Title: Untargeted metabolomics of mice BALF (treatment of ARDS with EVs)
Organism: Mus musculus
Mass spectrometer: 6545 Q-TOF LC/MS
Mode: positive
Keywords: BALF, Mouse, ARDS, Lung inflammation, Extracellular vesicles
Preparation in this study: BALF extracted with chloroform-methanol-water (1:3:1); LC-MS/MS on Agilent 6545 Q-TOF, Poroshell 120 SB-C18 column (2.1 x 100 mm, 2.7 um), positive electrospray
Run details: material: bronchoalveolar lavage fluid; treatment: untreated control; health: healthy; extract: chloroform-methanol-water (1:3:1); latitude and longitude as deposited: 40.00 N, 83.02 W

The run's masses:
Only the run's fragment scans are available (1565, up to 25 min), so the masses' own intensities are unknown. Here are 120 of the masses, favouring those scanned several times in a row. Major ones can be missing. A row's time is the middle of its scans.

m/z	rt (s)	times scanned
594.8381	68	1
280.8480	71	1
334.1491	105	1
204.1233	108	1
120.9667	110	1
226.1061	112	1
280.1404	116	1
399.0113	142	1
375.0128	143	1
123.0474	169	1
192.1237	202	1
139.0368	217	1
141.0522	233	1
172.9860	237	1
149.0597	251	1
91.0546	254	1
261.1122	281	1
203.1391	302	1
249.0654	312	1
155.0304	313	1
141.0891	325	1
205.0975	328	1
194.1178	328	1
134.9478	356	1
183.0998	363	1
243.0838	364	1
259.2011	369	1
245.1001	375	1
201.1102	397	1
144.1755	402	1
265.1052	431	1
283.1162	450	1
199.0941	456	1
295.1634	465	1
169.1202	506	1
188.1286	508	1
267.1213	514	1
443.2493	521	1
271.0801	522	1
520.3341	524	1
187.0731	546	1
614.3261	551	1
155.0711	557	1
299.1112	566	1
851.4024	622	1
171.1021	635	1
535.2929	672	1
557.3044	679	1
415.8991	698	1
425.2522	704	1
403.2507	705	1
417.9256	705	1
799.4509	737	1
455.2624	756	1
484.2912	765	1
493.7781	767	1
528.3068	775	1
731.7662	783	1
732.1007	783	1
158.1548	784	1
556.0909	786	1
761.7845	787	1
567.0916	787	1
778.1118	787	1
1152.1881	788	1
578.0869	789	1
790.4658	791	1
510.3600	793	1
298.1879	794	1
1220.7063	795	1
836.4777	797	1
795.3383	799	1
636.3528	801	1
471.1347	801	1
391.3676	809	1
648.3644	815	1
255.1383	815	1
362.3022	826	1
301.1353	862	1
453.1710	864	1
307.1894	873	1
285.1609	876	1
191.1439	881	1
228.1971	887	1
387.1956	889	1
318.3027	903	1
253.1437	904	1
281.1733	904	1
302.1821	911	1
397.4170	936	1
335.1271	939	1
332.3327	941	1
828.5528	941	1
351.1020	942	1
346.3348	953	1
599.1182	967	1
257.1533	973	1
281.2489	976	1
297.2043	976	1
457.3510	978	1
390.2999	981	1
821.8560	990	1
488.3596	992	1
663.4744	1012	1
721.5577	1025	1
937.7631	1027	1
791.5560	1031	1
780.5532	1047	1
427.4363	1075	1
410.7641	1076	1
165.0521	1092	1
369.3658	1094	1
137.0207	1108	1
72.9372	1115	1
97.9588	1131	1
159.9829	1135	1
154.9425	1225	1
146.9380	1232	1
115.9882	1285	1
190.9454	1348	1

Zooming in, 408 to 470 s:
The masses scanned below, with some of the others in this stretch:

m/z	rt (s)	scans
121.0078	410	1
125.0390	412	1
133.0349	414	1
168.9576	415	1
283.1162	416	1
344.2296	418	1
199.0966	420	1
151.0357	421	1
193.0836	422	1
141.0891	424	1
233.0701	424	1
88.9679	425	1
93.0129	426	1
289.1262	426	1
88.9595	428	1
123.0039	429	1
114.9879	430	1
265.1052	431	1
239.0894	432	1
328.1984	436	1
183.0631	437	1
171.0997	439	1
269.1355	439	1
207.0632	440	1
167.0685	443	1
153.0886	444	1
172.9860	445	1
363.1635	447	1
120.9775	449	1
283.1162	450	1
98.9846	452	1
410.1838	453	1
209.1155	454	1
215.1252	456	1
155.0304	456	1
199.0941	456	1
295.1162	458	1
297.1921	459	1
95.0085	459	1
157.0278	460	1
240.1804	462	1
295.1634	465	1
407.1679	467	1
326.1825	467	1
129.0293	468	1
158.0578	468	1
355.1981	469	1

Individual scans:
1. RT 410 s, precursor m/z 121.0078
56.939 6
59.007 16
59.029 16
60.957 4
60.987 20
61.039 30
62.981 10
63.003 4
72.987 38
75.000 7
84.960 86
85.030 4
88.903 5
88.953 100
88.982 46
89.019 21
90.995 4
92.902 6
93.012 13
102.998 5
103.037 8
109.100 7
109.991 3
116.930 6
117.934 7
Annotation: Likely inorganic or metal-containing ion. This scan alone may not settle the call.

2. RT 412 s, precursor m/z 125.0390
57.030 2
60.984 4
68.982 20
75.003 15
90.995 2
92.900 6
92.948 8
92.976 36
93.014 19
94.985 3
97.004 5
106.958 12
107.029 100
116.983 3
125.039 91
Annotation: Reads as aluminium adduct ion (AlC2H10O4+).

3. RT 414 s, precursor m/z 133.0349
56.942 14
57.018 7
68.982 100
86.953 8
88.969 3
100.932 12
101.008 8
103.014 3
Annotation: Reads as magnesium adduct ion (MgC3H9O4+).

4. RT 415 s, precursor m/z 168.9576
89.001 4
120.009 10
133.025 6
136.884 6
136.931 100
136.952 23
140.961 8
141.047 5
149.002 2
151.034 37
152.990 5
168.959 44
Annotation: Likely inorganic or metal-containing ion. This scan alone may not settle the call.

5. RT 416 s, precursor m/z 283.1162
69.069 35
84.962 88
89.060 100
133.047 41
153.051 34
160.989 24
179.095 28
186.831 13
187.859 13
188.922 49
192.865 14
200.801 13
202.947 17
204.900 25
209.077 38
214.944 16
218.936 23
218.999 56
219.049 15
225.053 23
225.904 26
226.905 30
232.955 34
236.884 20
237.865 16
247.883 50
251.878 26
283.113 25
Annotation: Ion formula probably C12H20NaO6+. Much of the strong signal is not assigned to this ion.

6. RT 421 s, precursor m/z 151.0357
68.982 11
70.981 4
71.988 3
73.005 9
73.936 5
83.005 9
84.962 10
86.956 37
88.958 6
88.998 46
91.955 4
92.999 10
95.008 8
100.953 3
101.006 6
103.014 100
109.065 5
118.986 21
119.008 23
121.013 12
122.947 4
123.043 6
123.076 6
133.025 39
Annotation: Neutral losses: H2O to 133.025, CH4O to 119.008. No formula scored well. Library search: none.

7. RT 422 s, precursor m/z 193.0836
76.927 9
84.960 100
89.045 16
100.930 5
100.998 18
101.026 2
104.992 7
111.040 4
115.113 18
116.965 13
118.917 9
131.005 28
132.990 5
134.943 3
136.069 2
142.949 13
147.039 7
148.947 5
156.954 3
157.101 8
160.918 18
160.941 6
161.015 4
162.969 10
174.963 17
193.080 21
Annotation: No formula scored well. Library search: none.

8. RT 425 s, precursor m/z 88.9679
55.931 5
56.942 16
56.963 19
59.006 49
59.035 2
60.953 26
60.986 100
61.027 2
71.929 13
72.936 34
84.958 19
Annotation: Likely inorganic or metal-containing ion.

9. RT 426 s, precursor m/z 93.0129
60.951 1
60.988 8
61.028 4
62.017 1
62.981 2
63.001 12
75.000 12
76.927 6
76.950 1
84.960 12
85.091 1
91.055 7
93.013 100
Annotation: Likely inorganic or metal-containing ion. This scan alone may not settle the call.

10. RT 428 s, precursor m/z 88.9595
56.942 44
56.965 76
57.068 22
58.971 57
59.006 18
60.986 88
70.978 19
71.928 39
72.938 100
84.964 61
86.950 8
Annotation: Likely inorganic or metal-containing ion.

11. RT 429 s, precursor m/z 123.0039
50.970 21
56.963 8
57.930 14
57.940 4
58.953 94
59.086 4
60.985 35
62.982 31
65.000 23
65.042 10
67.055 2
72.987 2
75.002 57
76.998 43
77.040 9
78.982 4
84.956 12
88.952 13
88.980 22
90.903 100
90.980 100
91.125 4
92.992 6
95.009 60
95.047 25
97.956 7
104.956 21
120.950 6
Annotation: Neutral losses: CO to 95.009, CH2O2 to 76.998, C2H4O2 to 62.982. No formula scored well. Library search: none.

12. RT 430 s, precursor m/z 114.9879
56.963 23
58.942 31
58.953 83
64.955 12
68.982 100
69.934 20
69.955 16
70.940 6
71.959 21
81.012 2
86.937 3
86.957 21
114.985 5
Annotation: Likely inorganic or metal-containing ion.

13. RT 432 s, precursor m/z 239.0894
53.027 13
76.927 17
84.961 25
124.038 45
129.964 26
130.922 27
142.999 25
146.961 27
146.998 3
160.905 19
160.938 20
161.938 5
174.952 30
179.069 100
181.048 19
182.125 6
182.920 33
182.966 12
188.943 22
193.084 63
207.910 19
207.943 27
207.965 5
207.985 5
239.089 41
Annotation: Ion formula probably C10H16NaO5+. Much of the strong signal is not assigned to this ion.

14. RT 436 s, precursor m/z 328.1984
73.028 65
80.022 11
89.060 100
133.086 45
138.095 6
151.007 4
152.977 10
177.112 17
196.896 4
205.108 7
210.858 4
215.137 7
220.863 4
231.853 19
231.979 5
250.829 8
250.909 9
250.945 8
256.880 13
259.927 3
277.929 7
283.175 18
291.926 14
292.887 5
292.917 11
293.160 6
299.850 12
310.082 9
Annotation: Likely O=COCCOCCOCCOCCOCCOCCO (C13H26O8, [M+NH4]+). This scan alone may not settle the call.
Candidates for C13H26O8 [M+NH4]+, with the chance of each:
  O=COCCOCCOCCOCCOCCOCCO: 0.70
  none of these: 0.30
Fragment ions:
  293.160 C13H25O7+ loss of H2O + NH3
  283.175 C12H27O7+ loss of CH3NO
  177.112 C8H17O4+
  133.086 C6H13O3+
  89.060 C4H9O2+
  73.028 C3H5O2+

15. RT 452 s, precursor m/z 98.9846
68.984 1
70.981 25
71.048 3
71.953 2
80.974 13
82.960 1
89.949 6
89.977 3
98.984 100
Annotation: Likely inorganic or metal-containing ion. This scan alone may not settle the call.

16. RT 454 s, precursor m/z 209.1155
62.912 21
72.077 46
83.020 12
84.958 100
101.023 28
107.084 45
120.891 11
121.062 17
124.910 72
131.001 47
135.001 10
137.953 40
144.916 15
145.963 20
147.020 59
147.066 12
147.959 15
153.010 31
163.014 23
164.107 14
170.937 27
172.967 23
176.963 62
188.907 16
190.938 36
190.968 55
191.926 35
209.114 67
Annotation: Ion formula probably C10H18NaO3+. The call may need more than this one scan. Much of the strong signal is not assigned to this ion.

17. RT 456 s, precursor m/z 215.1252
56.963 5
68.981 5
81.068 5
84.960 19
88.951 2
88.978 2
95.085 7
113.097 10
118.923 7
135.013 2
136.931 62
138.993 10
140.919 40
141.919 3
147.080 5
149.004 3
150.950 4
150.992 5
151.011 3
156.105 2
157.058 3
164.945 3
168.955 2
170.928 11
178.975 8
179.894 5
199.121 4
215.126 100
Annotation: No formula scored well. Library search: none.

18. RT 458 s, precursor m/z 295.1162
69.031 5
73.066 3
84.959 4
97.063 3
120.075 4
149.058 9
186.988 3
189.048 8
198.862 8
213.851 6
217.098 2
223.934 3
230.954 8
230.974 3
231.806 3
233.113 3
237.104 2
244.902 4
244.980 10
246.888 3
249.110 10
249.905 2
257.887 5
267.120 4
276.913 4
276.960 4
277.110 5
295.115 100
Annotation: Ion formula probably C13H20NaO6+.

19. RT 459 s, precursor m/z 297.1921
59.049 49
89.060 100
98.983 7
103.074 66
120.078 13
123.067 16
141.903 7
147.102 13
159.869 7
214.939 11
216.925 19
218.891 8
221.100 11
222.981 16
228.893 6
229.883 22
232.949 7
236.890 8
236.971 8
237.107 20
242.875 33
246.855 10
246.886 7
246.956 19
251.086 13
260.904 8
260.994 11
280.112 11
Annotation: Likely formula C13H28O7 ([M+H]+, ion C13H29O7+).

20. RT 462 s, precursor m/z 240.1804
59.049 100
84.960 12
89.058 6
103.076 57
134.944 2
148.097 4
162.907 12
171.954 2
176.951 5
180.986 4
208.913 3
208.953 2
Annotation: Likely Tetraglyme, COCCOCCOCCOCCOC (C10H22O5, [M+NH4]+). This scan alone may not settle the call.
Candidates for C10H22O5 [M+NH4]+, with the chance of each:
  Tetraglyme, COCCOCCOCCOCCOC: 0.86
  none of these: 0.14
Fragment ions:
  103.076 C5H11O2+
  59.049 C3H7O+

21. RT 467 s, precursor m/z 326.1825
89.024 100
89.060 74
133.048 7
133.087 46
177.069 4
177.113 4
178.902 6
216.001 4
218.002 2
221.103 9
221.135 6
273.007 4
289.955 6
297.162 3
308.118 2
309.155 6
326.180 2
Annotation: Likely 1,3,6,9,12,15,18-heptaoxacycloicosan-2-one, O=C1OCCOCCOCCOCCOCCOCCO1 (C13H24O8, [M+NH4]+).
Candidates for C13H24O8 [M+NH4]+, with the chance of each:
  1,3,6,9,12,15,18-heptaoxacycloicosan-2-one, O=C1OCCOCCOCCOCCOCCOCCO1: 0.72
  none of these: 0.28
Fragment ions:
  326.180 precursor
  309.155 C13H25O8+ loss of NH3
  221.103 C9H17O6+
  133.087 C6H13O3+
  89.060 C4H9O2+
  89.024 C3H5O3+

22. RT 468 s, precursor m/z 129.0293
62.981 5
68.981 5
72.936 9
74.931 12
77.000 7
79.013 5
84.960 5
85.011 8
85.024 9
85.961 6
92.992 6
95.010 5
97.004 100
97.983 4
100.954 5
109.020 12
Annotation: Likely inorganic or metal-containing ion. This scan alone may not settle the call.

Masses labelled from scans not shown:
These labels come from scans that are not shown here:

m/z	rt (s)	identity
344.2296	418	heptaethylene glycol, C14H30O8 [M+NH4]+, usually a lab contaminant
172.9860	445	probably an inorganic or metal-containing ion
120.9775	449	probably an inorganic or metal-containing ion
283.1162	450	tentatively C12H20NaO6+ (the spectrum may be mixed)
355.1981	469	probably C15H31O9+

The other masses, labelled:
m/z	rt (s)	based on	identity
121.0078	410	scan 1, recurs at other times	probably an inorganic or metal-containing ion (perhaps background, or a peak's tail)
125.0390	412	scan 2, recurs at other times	probably an aluminium adduct ion (perhaps background, or a peak's tail)
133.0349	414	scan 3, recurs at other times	probably a magnesium adduct ion (perhaps background, or a peak's tail)
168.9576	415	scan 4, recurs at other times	probably an inorganic or metal-containing ion (perhaps background, or a peak's tail)
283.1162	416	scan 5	tentatively C12H20NaO6+ (the spectrum may be mixed)
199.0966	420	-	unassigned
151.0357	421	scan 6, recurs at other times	unassigned (perhaps background, or a peak's tail)
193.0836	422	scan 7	unassigned
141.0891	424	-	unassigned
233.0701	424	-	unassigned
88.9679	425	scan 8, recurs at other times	probably an inorganic or metal-containing ion (perhaps background, or a peak's tail)
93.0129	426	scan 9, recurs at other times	probably an inorganic or metal-containing ion (perhaps background, or a peak's tail)
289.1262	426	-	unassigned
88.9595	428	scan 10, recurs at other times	probably an inorganic or metal-containing ion (perhaps background, or a peak's tail)
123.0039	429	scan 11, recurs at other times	unassigned (perhaps background, or a peak's tail)
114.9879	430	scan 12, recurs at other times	probably an inorganic or metal-containing ion (perhaps background, or a peak's tail)
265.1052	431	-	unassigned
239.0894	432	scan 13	tentatively C10H16NaO5+ (the spectrum may be mixed)
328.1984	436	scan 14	likely O=COCCOCCOCCOCCOCCOCCO, C13H26O8 [M+NH4]+, usually a lab contaminant
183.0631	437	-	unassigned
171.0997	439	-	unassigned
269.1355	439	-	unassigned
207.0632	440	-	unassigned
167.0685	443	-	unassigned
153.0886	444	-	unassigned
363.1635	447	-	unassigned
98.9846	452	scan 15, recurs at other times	probably an inorganic or metal-containing ion (perhaps background, or a peak's tail)
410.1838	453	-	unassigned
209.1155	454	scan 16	tentatively C10H18NaO3+ (the spectrum may be mixed)
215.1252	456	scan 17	unassigned
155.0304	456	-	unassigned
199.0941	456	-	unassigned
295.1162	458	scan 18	tentatively C13H20NaO6+
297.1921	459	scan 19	probably C13H28O7 [M+H]+
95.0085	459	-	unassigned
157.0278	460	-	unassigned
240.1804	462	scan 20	likely Tetraglyme, C10H22O5 [M+NH4]+, usually a lab contaminant
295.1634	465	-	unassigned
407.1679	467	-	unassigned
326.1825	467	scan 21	likely 1,3,6,9,12,15,18-heptaoxacycloicosan-2-one, C13H24O8 [M+NH4]+, usually a lab contaminant
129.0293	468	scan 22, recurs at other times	probably an inorganic or metal-containing ion (perhaps background, or a peak's tail)
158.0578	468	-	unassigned